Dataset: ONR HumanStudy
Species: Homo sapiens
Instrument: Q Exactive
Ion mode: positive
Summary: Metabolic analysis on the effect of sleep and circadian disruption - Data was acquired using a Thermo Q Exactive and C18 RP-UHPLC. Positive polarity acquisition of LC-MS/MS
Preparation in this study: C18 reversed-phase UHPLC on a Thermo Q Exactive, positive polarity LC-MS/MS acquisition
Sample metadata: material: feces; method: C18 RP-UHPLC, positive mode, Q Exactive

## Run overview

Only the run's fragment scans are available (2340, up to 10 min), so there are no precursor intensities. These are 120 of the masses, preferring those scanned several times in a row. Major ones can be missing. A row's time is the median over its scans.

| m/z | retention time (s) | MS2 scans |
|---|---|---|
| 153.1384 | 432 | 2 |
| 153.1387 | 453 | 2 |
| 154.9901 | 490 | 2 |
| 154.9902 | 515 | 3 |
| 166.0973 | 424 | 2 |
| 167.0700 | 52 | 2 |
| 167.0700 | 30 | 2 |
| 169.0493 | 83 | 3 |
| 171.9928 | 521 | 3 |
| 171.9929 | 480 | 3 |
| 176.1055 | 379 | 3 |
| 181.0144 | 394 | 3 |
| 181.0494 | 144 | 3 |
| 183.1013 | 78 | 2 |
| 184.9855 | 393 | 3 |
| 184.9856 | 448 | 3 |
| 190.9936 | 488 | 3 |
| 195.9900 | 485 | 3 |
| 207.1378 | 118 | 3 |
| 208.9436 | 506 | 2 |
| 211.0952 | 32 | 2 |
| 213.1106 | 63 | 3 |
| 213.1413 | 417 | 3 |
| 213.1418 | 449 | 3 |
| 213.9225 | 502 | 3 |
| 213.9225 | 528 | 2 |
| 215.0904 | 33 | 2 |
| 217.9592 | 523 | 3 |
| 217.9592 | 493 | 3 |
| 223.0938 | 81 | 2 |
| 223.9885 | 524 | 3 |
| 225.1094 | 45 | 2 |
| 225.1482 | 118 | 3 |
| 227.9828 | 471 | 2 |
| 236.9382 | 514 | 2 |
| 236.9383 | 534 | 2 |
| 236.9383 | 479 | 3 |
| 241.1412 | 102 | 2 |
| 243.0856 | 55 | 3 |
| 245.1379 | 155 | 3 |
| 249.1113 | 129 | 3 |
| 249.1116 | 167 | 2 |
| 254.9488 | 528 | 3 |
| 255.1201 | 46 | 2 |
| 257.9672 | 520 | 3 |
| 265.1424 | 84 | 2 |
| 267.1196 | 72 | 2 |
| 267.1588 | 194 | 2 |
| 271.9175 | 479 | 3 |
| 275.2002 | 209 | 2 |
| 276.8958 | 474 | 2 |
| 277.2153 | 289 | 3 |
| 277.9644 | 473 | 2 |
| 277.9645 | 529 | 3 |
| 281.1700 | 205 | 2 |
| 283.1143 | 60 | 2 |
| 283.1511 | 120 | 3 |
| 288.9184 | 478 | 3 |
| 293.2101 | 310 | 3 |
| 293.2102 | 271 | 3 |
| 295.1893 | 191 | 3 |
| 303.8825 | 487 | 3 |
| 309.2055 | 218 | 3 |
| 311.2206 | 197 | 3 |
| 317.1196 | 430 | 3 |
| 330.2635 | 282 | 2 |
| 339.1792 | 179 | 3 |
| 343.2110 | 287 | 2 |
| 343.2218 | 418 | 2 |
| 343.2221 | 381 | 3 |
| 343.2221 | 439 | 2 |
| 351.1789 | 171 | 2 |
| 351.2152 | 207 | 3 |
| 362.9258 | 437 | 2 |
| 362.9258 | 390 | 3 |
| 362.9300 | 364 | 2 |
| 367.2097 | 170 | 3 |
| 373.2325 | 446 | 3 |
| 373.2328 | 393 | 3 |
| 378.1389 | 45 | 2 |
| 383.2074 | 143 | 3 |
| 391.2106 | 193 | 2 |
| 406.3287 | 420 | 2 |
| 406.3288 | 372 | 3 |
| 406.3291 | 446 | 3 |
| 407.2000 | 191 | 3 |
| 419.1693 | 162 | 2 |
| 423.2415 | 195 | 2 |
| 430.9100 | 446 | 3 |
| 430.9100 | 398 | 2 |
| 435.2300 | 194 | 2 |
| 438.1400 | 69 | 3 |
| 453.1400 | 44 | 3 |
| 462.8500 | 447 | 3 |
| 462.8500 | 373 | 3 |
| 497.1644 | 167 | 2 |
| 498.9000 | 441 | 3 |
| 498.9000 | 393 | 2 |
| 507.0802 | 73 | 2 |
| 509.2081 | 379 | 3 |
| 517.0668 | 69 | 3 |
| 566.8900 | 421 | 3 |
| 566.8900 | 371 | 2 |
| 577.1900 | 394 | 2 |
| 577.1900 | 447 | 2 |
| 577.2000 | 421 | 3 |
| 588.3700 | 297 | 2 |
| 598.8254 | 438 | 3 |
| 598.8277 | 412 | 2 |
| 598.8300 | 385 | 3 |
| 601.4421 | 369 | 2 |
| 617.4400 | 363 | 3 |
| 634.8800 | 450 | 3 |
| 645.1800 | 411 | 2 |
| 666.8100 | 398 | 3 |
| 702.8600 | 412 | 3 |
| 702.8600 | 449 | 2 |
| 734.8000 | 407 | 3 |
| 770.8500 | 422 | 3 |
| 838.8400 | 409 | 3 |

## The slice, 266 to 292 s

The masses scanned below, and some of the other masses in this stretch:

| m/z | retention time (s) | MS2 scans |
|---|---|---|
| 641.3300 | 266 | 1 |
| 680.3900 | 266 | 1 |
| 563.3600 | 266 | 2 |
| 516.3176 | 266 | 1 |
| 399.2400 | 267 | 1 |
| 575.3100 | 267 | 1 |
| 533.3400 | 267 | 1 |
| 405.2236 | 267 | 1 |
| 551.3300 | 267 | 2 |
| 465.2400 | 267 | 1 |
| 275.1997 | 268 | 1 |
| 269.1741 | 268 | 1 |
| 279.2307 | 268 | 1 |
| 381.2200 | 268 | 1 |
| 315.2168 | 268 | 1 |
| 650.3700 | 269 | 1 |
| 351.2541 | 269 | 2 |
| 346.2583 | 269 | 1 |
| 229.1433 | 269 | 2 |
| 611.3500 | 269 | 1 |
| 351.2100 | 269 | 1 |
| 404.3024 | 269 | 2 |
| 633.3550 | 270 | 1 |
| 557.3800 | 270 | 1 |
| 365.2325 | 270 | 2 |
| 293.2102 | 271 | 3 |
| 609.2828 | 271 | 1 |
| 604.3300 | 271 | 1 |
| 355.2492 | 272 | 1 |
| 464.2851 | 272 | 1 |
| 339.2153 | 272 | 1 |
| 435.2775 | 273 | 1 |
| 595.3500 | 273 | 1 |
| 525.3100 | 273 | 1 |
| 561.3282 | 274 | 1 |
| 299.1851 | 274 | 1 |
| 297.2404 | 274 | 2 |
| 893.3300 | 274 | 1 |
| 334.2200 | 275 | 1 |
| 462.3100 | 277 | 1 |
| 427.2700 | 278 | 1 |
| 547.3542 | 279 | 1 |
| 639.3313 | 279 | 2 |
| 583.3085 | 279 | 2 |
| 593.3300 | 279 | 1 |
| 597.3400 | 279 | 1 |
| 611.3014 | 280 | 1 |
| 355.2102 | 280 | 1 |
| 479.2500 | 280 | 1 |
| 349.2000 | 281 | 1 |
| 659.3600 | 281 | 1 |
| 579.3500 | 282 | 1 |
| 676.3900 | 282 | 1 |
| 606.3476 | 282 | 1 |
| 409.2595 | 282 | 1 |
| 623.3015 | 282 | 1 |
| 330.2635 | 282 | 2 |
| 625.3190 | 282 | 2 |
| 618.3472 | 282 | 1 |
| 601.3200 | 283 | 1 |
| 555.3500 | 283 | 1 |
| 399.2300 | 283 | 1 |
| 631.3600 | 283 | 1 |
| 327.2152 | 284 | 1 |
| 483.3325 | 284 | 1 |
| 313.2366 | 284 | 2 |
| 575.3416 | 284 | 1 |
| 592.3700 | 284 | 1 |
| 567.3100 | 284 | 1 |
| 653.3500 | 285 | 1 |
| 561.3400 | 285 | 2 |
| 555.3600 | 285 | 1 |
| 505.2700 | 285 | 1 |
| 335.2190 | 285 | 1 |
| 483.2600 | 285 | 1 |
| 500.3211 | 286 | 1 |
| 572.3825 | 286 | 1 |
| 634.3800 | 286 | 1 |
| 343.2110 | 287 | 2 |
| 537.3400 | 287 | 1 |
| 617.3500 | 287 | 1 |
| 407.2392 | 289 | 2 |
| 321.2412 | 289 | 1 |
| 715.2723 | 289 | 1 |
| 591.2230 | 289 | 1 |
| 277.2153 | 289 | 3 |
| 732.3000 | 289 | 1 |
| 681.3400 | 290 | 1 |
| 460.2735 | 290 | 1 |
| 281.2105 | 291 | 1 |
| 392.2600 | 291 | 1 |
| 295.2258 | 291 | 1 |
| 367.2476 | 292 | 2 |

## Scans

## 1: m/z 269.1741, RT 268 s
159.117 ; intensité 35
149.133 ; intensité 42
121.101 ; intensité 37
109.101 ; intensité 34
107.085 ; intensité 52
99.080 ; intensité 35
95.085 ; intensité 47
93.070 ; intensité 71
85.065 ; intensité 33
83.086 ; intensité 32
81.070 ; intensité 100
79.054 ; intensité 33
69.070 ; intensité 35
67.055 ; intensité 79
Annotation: Candidate ion formulas, none certain: C15H25O4+, score 0.58. Under C15H25O4+: assigned product ions: 159.117 C12H15+, 149.133 C11H17+, 109.101 C8H13+, 107.085 C8H11+, 99.080 C6H11O+, 95.085 C7H11+, 93.070 C7H9+, 85.065 C5H9O+, 83.086 C6H11+, 81.070 C6H9+, 79.054 C6H7+, 69.070 C5H9+, 67.055 C5H7+.

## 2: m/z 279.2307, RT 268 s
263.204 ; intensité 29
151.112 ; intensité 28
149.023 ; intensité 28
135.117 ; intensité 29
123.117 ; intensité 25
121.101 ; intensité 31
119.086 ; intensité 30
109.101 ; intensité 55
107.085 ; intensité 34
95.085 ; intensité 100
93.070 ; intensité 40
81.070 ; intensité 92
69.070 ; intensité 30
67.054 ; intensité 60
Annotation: Composition C18H31O2+; not identified further. Likely class: Fatty Acyls.
Peak assignments: m/z 67.054 C5H7+; m/z 69.070 C5H9+; m/z 81.070 C6H9+; m/z 93.070 C7H9+; m/z 95.085 C7H11+; m/z 107.085 C8H11+; m/z 109.101 C8H13+; m/z 119.086 C9H11+; m/z 123.117 C9H15+; m/z 135.117 C10H15+; m/z 151.112 C10H15O+

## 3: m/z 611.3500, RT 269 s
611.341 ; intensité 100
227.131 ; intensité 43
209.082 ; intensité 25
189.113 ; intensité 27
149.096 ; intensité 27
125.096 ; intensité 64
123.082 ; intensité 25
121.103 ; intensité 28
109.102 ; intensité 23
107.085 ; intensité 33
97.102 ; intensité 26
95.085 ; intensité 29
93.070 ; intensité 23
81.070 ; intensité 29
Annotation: Fragments with one fitting formula: 109.102 C8H13+, 107.085 C8H11+, 97.102 C7H13+, 95.085 C7H11+, 93.070 C7H9+, 81.070 C6H9+.

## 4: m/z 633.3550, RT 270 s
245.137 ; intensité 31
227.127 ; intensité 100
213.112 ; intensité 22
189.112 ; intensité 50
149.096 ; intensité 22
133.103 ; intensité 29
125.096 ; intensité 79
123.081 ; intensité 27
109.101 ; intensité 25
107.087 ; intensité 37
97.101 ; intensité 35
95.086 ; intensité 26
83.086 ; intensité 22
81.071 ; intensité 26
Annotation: Fragments with one fitting formula: 109.101 C8H13+, 107.087 C8H11+, 97.101 C7H13+, 95.086 C7H11+, 83.086 C6H11+, 81.071 C6H9+.

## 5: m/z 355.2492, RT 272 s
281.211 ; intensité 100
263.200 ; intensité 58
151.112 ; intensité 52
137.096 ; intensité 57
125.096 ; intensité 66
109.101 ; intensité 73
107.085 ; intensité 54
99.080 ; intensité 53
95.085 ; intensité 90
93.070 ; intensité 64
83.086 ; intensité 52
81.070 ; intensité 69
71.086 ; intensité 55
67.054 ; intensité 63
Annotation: Composition C20H35O5+; not identified further.
Peak assignments: m/z 67.054 C5H7+; m/z 71.086 C5H11+; m/z 81.070 C6H9+; m/z 83.086 C6H11+; m/z 93.070 C7H9+; m/z 95.085 C7H11+; m/z 99.080 C6H11O+; m/z 107.085 C8H11+; m/z 109.101 C8H13+; m/z 137.096 C9H13O+; m/z 151.112 C10H15O+; m/z 263.200 C17H27O2+; m/z 281.211 C17H29O3+

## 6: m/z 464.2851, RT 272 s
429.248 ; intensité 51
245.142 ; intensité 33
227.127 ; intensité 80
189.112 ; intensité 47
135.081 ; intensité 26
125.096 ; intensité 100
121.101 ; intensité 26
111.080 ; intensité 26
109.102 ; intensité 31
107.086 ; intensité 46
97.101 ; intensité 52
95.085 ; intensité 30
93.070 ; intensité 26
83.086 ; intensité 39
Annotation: Composition C22H42NO9+; not identified further.
Peak assignments: m/z 83.086 C6H11+; m/z 93.070 C7H9+; m/z 95.085 C7H11+; m/z 97.101 C7H13+; m/z 107.086 C8H11+; m/z 109.102 C8H13+; m/z 111.080 C7H11O+; m/z 189.112 C9H17O4+; m/z 227.127 C12H19O4+; m/z 429.248 C22H37O8+

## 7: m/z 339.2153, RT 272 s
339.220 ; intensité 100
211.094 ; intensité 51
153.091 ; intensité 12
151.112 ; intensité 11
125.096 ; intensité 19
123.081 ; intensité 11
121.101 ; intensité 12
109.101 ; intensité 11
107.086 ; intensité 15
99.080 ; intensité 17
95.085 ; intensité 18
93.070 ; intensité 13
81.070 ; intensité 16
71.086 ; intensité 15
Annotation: Ion C19H31O5+, likely [M+H]+ of C19H30O5; structure open.
Peak assignments: m/z 71.086 C5H11+; m/z 81.070 C6H9+; m/z 93.070 C7H9+; m/z 95.085 C7H11+; m/z 99.080 C6H11O+; m/z 107.086 C8H11+; m/z 109.101 C8H13+; m/z 151.112 C10H15O+; m/z 153.091 C9H13O2+; m/z 339.220 precursor

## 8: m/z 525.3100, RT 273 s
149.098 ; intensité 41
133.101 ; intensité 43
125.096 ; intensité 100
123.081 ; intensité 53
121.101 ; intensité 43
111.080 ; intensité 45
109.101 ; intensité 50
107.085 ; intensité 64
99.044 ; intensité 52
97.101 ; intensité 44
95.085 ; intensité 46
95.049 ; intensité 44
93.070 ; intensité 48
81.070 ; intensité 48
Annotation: Fragments with one fitting formula: 133.101 C10H13+, 109.101 C8H13+, 107.085 C8H11+, 97.101 C7H13+, 95.085 C7H11+, 93.070 C7H9+, 81.070 C6H9+.

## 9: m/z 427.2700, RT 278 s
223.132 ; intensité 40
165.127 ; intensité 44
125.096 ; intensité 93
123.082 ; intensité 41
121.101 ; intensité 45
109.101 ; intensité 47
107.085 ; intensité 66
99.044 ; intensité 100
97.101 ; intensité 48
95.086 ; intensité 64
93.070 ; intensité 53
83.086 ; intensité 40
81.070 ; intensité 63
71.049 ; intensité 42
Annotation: Fragments with one fitting formula: 109.101 C8H13+, 107.085 C8H11+, 97.101 C7H13+, 95.086 C7H11+, 93.070 C7H9+, 83.086 C6H11+, 81.070 C6H9+. Candidate ion formulas, none certain: C23H39O7+, score 0.25. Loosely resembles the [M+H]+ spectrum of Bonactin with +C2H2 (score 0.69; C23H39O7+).

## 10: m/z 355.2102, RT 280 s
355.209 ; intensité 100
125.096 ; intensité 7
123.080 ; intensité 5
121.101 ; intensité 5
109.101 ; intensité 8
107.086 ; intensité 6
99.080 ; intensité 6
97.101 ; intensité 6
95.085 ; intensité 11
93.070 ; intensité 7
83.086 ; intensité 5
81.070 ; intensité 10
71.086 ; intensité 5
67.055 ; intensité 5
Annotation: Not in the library, but it fragments like Sterebin A (CC(=O)C=CC1C(C)(O)C(O)C(O)C2C(C)(C)CCCC21C) offset by +43.9898 = +CO2. Ion C19H31O6+, neutral C19H30O6. The scaffold is a hypothesis.
Peak assignments: m/z 67.055 C5H7+; m/z 71.086 C5H11+; m/z 81.070 C6H9+; m/z 83.086 C6H11+; m/z 93.070 C7H9+; m/z 95.085 C7H11+; m/z 97.101 C7H13+; m/z 107.086 C8H11+; m/z 109.101 C8H13+; m/z 355.209 precursor

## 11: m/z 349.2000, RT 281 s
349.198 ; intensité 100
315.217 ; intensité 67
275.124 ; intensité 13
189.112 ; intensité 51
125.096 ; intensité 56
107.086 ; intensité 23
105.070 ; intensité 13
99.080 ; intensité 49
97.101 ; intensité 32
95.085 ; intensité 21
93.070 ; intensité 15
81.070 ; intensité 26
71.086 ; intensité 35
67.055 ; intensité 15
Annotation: Fragments with one fitting formula: 107.086 C8H11+, 105.070 C8H9+, 97.101 C7H13+, 95.085 C7H11+, 93.070 C7H9+, 81.070 C6H9+, 71.086 C5H11+, 67.055 C5H7+.

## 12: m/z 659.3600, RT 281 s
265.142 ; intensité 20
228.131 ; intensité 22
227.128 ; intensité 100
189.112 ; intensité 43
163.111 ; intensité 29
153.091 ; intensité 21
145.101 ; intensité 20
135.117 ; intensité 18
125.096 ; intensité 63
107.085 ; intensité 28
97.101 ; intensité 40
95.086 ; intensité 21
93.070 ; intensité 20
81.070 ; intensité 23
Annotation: Fragments with one fitting formula: 145.101 C11H13+, 135.117 C10H15+, 107.085 C8H11+, 97.101 C7H13+, 95.086 C7H11+, 93.070 C7H9+, 81.070 C6H9+. Candidate ion formulas, none certain: C33H55O13+, score 0.13.

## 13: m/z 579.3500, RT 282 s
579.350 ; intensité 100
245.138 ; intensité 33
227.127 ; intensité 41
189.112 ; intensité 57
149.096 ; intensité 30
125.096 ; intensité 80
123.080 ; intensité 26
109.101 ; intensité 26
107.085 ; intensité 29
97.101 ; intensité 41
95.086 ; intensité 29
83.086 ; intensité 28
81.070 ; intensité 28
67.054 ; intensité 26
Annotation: Fragments with one fitting formula: 109.101 C8H13+, 107.085 C8H11+, 97.101 C7H13+, 95.086 C7H11+, 83.086 C6H11+, 81.070 C6H9+, 67.054 C5H7+.

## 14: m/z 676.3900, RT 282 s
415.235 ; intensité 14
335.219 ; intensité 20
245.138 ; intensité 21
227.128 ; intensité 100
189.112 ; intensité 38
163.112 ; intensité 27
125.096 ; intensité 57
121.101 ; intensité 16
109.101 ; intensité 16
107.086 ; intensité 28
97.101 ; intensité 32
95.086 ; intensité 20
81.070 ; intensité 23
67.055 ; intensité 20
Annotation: Best ion formula, uncertain: C33H58NO13+. This scan alone may not settle the call.
Peak assignments: m/z 67.055 C5H7+; m/z 81.070 C6H9+; m/z 95.086 C7H11+; m/z 97.101 C7H13+; m/z 107.086 C8H11+; m/z 109.101 C8H13+; m/z 163.112 C11H15O+; m/z 189.112 C9H17O4+; m/z 227.128 C12H19O4+; m/z 245.138 C12H21O5+; m/z 335.219 C20H31O4+; m/z 415.235 C21H35O8+

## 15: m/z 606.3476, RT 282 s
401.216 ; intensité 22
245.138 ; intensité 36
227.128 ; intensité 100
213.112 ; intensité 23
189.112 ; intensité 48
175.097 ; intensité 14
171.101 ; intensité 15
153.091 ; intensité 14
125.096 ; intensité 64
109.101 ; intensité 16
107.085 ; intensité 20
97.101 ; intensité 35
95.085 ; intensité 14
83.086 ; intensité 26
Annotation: Best ion formula, uncertain: C29H52NO12+.
Peak assignments: m/z 83.086 C6H11+; m/z 95.085 C7H11+; m/z 97.101 C7H13+; m/z 107.085 C8H11+; m/z 109.101 C8H13+; m/z 153.091 C9H13O2+; m/z 171.101 C9H15O3+; m/z 175.097 C8H15O4+; m/z 189.112 C9H17O4+; m/z 213.112 C11H17O4+; m/z 227.128 C12H19O4+; m/z 245.138 C12H21O5+; m/z 401.216 C20H33O8+

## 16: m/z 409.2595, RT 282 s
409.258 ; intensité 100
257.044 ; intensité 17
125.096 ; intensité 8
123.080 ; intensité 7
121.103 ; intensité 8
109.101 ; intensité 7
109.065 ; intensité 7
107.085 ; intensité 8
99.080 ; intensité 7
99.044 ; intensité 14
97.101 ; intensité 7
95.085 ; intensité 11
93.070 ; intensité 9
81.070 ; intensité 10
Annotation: Best ion formula, uncertain: C21H38NaO6+. This ion alone may not settle the call.
Peak assignments: m/z 81.070 C6H9+; m/z 93.070 C7H9+; m/z 95.085 C7H11+; m/z 97.101 C7H13+; m/z 99.044 C5H7O2+; m/z 99.080 C6H11O+; m/z 107.085 C8H11+; m/z 109.065 C7H9O+; m/z 109.101 C8H13+; m/z 409.258 precursor

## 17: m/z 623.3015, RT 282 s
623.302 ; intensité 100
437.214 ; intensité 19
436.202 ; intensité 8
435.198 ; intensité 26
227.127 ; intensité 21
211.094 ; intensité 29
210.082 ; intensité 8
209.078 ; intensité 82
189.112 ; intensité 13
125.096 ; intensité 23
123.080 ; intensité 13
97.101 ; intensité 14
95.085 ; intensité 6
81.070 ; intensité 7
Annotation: Best ion formula, uncertain: C30H48NaO12+.
Peak assignments: m/z 81.070 C6H9+; m/z 95.085 C7H11+; m/z 97.101 C7H13+; m/z 189.112 C9H17O4+; m/z 209.078 C9H14NaO4+; m/z 211.094 C9H16NaO4+; m/z 227.127 C12H19O4+; m/z 623.302 precursor

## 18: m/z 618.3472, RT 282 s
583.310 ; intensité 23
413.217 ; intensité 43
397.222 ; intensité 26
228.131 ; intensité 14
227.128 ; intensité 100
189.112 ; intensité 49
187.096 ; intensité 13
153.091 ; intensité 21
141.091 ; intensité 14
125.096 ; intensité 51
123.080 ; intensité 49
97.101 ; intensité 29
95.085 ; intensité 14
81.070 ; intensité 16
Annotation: Best ion formula, uncertain: C30H52NO12+. This ion alone may not settle the call.
Peak assignments: m/z 81.070 C6H9+; m/z 95.085 C7H11+; m/z 97.101 C7H13+; m/z 141.091 C8H13O2+; m/z 153.091 C9H13O2+; m/z 187.096 C9H15O4+; m/z 189.112 C9H17O4+; m/z 227.128 C12H19O4+; m/z 397.222 C21H33O7+; m/z 413.217 C21H33O8+; m/z 583.310 C30H47O11+

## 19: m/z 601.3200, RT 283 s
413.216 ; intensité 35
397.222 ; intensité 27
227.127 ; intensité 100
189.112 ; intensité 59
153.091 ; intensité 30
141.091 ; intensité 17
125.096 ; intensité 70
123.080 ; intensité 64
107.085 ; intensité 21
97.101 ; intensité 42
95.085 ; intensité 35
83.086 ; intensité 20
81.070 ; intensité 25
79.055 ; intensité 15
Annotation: Ion C30H49O12+, likely [M+H]+ of C30H48O12; structure open. This scan alone may not settle the call.
Peak assignments: m/z 79.055 C6H7+; m/z 81.070 C6H9+; m/z 83.086 C6H11+; m/z 95.085 C7H11+; m/z 97.101 C7H13+; m/z 107.085 C8H11+; m/z 141.091 C8H13O2+; m/z 153.091 C9H13O2+; m/z 189.112 C9H17O4+; m/z 227.127 C12H19O4+; m/z 397.222 C21H33O7+; m/z 413.216 C21H33O8+

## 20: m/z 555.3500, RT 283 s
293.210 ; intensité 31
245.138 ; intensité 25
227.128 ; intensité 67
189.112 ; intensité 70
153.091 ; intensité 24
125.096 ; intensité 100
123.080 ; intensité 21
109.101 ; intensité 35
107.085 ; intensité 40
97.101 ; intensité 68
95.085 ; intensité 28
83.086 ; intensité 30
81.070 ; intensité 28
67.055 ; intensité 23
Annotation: Best ion formula, uncertain: C30H51O9+. This ion alone may not settle the call.
Peak assignments: m/z 67.055 C5H7+; m/z 81.070 C6H9+; m/z 83.086 C6H11+; m/z 95.085 C7H11+; m/z 97.101 C7H13+; m/z 107.085 C8H11+; m/z 109.101 C8H13+; m/z 153.091 C9H13O2+; m/z 189.112 C9H17O4+; m/z 227.128 C12H19O4+; m/z 245.138 C12H21O5+; m/z 293.210 C18H29O3+

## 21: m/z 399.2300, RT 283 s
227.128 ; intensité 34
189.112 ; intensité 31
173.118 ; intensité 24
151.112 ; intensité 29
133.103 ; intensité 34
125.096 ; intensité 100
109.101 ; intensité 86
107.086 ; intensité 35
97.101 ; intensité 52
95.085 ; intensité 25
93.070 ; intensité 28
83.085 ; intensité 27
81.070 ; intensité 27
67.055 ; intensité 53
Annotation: Fragments with one fitting formula: 109.101 C8H13+, 107.086 C8H11+, 97.101 C7H13+, 95.085 C7H11+, 93.070 C7H9+, 83.085 C6H11+, 81.070 C6H9+, 67.055 C5H7+. Candidate ion formulas, none certain: C20H35N2O4S+, score 0.16.

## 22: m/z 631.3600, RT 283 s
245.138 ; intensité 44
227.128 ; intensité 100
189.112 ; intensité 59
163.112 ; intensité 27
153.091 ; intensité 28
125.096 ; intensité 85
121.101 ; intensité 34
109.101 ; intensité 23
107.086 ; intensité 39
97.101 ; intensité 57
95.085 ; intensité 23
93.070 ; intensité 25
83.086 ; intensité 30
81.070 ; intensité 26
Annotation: Fragments with one fitting formula: 109.101 C8H13+, 107.086 C8H11+, 97.101 C7H13+, 95.085 C7H11+, 93.070 C7H9+, 83.086 C6H11+, 81.070 C6H9+. Candidate ion formulas, none certain: C39H51O7+, score 0.11.

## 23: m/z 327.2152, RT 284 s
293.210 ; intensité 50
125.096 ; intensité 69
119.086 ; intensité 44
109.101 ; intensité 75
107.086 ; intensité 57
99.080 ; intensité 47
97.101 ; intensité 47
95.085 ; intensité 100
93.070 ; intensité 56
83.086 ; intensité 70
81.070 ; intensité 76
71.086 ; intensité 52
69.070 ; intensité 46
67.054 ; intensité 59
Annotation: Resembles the [M+H]+ spectrum of FA 18:3;O (m/z 295.2268); the precursor differs by +O2. That gives C18H30O5 ([M+H]+). The formula is firmer than the structure.
Peak assignments: m/z 67.054 C5H7+; m/z 69.070 C5H9+; m/z 71.086 C5H11+; m/z 81.070 C6H9+; m/z 83.086 C6H11+; m/z 93.070 C7H9+; m/z 95.085 C7H11+; m/z 97.101 C7H13+; m/z 99.080 C6H11O+; m/z 107.086 C8H11+; m/z 109.101 C8H13+; m/z 119.086 C9H11+

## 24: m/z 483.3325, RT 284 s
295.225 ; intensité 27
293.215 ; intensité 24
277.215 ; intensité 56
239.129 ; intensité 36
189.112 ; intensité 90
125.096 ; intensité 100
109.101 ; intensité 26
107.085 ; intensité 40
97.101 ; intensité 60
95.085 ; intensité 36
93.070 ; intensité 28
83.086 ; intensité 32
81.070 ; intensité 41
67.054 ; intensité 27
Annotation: Fragments with one fitting formula: 109.101 C8H13+, 107.085 C8H11+, 97.101 C7H13+, 95.085 C7H11+, 93.070 C7H9+, 83.086 C6H11+, 81.070 C6H9+, 67.054 C5H7+. Candidate ion formulas, none certain: C27H47O7+, score 0.34. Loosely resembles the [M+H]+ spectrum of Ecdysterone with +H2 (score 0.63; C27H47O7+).

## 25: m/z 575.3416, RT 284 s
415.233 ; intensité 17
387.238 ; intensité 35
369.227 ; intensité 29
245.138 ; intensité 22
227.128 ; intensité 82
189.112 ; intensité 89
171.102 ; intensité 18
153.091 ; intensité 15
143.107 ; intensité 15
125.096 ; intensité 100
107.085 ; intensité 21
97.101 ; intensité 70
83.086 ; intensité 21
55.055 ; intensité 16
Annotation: Best ion formula, uncertain: C29H51O11+.
Peak assignments: m/z 55.055 C4H7+; m/z 83.086 C6H11+; m/z 97.101 C7H13+; m/z 107.085 C8H11+; m/z 143.107 C8H15O2+; m/z 153.091 C9H13O2+; m/z 171.102 C9H15O3+; m/z 189.112 C9H17O4+; m/z 227.128 C12H19O4+; m/z 245.138 C12H21O5+; m/z 369.227 C20H33O6+; m/z 387.238 C20H35O7+; m/z 415.233 C21H35O8+

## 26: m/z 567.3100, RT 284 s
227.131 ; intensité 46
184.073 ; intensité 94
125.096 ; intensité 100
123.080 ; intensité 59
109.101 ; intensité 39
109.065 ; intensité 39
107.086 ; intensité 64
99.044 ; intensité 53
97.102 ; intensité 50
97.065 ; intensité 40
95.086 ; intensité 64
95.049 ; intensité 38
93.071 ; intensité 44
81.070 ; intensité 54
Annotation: Fragments with one fitting formula: 109.101 C8H13+, 107.086 C8H11+, 97.102 C7H13+, 95.086 C7H11+, 93.071 C7H9+, 81.070 C6H9+.

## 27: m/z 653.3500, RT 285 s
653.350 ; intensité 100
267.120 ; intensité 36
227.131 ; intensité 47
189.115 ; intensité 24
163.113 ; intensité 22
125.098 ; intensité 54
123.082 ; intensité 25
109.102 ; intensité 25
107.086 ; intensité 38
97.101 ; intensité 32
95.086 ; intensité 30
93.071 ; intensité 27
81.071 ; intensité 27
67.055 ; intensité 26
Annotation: Ion C32H54NaO12+, likely [M+Na]+ of C32H54O12; structure open. This ion alone may not settle the call.
Peak assignments: m/z 67.055 C5H7+; m/z 81.071 C6H9+; m/z 93.071 C7H9+; m/z 95.086 C7H11+; m/z 97.101 C7H13+; m/z 107.086 C8H11+; m/z 109.102 C8H13+; m/z 267.120 C12H20NaO5+; m/z 653.350 precursor

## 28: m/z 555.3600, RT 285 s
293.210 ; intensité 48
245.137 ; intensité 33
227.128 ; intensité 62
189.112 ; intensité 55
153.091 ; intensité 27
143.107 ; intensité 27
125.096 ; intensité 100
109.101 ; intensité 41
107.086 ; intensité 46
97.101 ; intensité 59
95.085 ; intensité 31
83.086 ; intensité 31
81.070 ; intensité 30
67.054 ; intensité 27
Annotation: Fragments with one fitting formula: 109.101 C8H13+, 107.086 C8H11+, 97.101 C7H13+, 95.085 C7H11+, 83.086 C6H11+, 81.070 C6H9+, 67.054 C5H7+.

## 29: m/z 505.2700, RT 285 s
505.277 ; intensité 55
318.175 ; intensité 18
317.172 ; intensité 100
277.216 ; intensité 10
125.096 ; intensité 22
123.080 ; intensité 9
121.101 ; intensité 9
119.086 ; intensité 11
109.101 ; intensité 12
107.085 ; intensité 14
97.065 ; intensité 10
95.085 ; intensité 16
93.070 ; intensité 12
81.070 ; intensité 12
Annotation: Fragments with one fitting formula: 119.086 C9H11+, 109.101 C8H13+, 107.085 C8H11+, 95.085 C7H11+, 93.070 C7H9+, 81.070 C6H9+.

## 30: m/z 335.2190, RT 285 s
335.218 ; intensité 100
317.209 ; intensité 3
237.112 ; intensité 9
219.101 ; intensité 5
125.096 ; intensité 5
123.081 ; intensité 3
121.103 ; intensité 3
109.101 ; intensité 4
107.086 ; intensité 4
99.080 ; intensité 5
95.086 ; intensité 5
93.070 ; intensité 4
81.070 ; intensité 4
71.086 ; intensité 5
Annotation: Ion C18H32NaO4+, likely [M+Na]+ of C18H32O4; structure open.
Peak assignments: m/z 71.086 C5H11+; m/z 81.070 C6H9+; m/z 93.070 C7H9+; m/z 95.086 C7H11+; m/z 99.080 C6H11O+; m/z 107.086 C8H11+; m/z 109.101 C8H13+; m/z 317.209 C18H30NaO3+; m/z 335.218 precursor

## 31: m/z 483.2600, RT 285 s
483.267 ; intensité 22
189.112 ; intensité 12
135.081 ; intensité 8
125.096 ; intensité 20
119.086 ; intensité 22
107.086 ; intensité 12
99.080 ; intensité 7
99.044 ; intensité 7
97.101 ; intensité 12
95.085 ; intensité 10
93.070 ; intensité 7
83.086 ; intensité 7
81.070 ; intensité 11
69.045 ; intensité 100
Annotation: Fragments with one fitting formula: 119.086 C9H11+, 107.086 C8H11+, 97.101 C7H13+, 95.085 C7H11+, 93.070 C7H9+, 83.086 C6H11+, 81.070 C6H9+, 69.045 C3H5N2+.

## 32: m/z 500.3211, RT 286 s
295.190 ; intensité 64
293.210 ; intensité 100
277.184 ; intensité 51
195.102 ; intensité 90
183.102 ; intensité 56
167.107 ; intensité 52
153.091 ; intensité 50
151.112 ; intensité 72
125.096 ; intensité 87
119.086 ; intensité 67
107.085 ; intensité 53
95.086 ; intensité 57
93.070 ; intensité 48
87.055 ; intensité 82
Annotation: Composition C26H46NO8+; not identified further.
Peak assignments: m/z 93.070 C7H9+; m/z 95.086 C7H11+; m/z 107.085 C8H11+; m/z 119.086 C9H11+; m/z 151.112 C10H15O+; m/z 153.091 C9H13O2+; m/z 167.107 C10H15O2+; m/z 183.102 C10H15O3+; m/z 195.102 C11H15O3+; m/z 293.210 C18H29O3+; m/z 295.190 C17H27O4+

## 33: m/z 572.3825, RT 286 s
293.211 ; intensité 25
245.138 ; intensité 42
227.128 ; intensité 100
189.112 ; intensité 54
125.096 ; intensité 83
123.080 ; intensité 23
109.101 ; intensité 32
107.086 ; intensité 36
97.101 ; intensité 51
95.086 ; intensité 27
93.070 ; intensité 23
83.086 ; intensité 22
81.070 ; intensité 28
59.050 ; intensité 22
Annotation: Best ion formula, uncertain: C30H54NO9+. The call may need more than this one scan.
Peak assignments: m/z 59.050 C3H7O+; m/z 81.070 C6H9+; m/z 83.086 C6H11+; m/z 93.070 C7H9+; m/z 95.086 C7H11+; m/z 97.101 C7H13+; m/z 107.086 C8H11+; m/z 109.101 C8H13+; m/z 189.112 C9H17O4+; m/z 227.128 C12H19O4+; m/z 245.138 C12H21O5+; m/z 293.211 C18H29O3+

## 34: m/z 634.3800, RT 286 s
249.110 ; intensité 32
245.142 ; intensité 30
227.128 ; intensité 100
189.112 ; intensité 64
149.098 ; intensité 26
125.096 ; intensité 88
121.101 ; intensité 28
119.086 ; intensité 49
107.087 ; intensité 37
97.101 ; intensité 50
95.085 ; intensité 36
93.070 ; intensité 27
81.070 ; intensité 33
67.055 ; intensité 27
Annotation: Composition C31H56NO12+; not identified further.
Peak assignments: m/z 67.055 C5H7+; m/z 81.070 C6H9+; m/z 93.070 C7H9+; m/z 95.085 C7H11+; m/z 97.101 C7H13+; m/z 107.087 C8H11+; m/z 119.086 C9H11+; m/z 189.112 C9H17O4+; m/z 227.128 C12H19O4+; m/z 249.110 C14H17O4+

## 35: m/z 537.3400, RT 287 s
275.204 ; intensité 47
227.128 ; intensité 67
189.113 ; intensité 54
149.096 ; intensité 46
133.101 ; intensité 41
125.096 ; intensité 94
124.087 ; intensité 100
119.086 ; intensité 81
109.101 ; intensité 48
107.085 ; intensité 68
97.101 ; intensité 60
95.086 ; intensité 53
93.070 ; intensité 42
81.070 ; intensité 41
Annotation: Composition C30H49O8+; not identified further.
Peak assignments: m/z 81.070 C6H9+; m/z 93.070 C7H9+; m/z 95.086 C7H11+; m/z 97.101 C7H13+; m/z 107.085 C8H11+; m/z 109.101 C8H13+; m/z 119.086 C9H11+; m/z 133.101 C10H13+; m/z 189.113 C9H17O4+; m/z 227.128 C12H19O4+

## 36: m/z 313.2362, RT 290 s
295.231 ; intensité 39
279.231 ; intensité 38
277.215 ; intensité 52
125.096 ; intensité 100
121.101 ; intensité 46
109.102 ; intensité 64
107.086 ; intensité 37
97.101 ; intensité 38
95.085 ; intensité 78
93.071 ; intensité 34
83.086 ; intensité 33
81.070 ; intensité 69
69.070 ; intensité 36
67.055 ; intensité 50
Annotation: Comes out with scan 30, and the two masses fit one molecule, C18H32O4, as [M+Na]+ there and [M+H]+ here. That would make the ion C18H33O4+.
Peak assignments: m/z 67.055 C5H7+; m/z 69.070 C5H9+; m/z 81.070 C6H9+; m/z 83.086 C6H11+; m/z 93.071 C7H9+; m/z 95.085 C7H11+; m/z 97.101 C7H13+; m/z 107.086 C8H11+; m/z 109.102 C8H13+; m/z 277.215 C18H29O2+

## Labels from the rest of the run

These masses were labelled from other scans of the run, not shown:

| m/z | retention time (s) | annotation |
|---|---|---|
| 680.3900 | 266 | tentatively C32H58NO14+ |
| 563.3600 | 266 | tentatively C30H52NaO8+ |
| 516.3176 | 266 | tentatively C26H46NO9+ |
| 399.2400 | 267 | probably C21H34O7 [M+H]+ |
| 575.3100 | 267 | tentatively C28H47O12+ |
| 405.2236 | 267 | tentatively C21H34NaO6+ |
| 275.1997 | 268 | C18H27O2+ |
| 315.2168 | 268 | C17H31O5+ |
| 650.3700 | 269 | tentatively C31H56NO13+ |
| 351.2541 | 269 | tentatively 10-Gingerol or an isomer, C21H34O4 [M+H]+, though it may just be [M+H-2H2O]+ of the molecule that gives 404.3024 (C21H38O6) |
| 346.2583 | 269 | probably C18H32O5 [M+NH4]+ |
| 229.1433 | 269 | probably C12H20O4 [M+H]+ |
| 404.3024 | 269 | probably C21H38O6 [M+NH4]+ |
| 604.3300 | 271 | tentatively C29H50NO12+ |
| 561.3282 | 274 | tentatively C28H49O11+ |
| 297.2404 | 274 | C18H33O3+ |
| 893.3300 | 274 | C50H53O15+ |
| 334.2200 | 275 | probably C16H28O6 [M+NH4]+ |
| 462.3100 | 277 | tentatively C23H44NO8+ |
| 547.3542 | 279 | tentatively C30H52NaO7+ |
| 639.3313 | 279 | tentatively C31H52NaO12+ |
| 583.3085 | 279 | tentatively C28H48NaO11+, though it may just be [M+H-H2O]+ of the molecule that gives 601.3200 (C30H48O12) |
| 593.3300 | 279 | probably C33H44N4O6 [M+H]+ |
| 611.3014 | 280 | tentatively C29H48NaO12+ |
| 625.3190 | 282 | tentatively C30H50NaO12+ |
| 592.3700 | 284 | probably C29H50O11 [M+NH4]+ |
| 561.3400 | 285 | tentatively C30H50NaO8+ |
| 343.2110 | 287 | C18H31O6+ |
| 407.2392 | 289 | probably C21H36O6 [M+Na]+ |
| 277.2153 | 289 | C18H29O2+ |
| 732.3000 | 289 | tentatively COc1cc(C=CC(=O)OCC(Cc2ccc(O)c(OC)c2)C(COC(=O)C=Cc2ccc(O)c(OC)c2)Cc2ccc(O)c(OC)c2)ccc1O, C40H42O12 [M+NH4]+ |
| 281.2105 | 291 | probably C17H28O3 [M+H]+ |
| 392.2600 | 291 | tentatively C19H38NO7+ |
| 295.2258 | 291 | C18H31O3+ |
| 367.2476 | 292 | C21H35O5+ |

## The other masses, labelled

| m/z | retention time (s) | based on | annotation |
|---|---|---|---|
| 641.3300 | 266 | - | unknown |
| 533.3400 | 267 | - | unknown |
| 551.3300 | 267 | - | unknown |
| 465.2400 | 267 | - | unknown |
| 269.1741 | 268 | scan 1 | unknown |
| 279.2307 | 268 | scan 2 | C18H31O2+ |
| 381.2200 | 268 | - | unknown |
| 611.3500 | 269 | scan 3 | unknown |
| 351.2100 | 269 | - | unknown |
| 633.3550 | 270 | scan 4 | unknown |
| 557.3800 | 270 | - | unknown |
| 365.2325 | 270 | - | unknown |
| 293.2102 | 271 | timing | probably [M+H-2H2O]+ of the molecule that gives 346.2583 (C18H32O5) |
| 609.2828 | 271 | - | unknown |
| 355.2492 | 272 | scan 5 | C20H35O5+ |
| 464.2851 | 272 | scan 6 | C22H42NO9+ |
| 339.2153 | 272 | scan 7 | probably C19H30O5 [M+H]+ |
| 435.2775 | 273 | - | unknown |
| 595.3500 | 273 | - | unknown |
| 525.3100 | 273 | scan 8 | unknown |
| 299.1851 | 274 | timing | probably [M+H-H2O]+ of the molecule that gives 334.2200 (C16H28O6) |
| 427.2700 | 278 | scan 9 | unknown |
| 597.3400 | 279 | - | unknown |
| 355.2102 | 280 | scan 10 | C19H31O6+ |
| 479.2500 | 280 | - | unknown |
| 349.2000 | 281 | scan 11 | unknown |
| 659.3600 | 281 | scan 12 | unknown |
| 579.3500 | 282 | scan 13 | unknown |
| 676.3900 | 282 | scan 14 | tentatively C33H58NO13+ |
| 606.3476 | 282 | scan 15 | tentatively C29H52NO12+ |
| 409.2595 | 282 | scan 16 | tentatively C21H38NaO6+ |
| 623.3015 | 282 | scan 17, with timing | probably [M+Na]+ of the molecule that gives 601.3200 (C30H48O12) |
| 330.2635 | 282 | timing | probably [M+NH4]+ of the molecule that gives 335.2190 (C18H32O4) |
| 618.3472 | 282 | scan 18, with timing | probably [M+NH4]+ of the molecule that gives 601.3200 (C30H48O12) |
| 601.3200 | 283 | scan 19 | probably C30H48O12 [M+H]+ |
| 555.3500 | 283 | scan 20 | tentatively C30H51O9+ |
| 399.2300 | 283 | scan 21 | unknown |
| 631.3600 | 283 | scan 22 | unknown |
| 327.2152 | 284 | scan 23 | probably C18H30O5 [M+H]+ |
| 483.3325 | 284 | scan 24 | unknown |
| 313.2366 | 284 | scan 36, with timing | probably [M+H]+ of the molecule that gives 335.2190 (C18H32O4) |
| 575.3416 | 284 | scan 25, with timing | probably [M+H]+ of the molecule that gives 592.3700 (C29H50O11) |
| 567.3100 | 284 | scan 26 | unknown |
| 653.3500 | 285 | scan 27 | probably C32H54O12 [M+Na]+ |
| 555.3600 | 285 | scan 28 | unknown |
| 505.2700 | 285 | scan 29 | unknown |
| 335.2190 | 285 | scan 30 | probably C18H32O4 [M+Na]+ |
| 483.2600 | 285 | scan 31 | unknown |
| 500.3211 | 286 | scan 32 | C26H46NO8+ |
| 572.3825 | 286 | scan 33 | tentatively C30H54NO9+ |
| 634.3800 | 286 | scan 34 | C31H56NO12+ |
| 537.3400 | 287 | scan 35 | C30H49O8+ |
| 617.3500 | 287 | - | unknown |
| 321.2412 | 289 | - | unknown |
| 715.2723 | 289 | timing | probably [M+H]+ of the molecule that gives 732.3000 (C40H42O12) |
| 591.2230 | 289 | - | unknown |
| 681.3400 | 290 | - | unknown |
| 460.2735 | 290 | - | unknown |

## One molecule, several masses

- At 269 s, 2 masses probably come from one molecule, C18H32O5: 346.2583 [M+NH4]+ and 293.2102 [M+H-2H2O]+.
- At 275 s, 2 masses probably come from one molecule, C16H28O6: 334.2200 [M+NH4]+ and 299.1851 [M+H-H2O]+.
- At 283 s, 3 masses probably come from one molecule, C30H48O12: 601.3200 [M+H]+, 623.3015 [M+Na]+ and 618.3472 [M+NH4]+.
- At 284 s, 2 masses probably come from one molecule, C29H50O11: 592.3700 [M+NH4]+ and 575.3416 [M+H]+.
- At 285 s, 3 masses probably come from one molecule, C18H32O4: 335.2190 [M+Na]+, 313.2366 [M+H]+ and 330.2635 [M+NH4]+.
- At 289 s, 2 masses probably come from one molecule, tentatively COc1cc(C=CC(=O)OCC(Cc2ccc(O)c(OC)c2)C(COC(=O)C=Cc2ccc(O)c(OC)c2)Cc2ccc(O)c(OC)c2)ccc1O (C40H42O12): 732.3000 [M+NH4]+ and 715.2723 [M+H]+.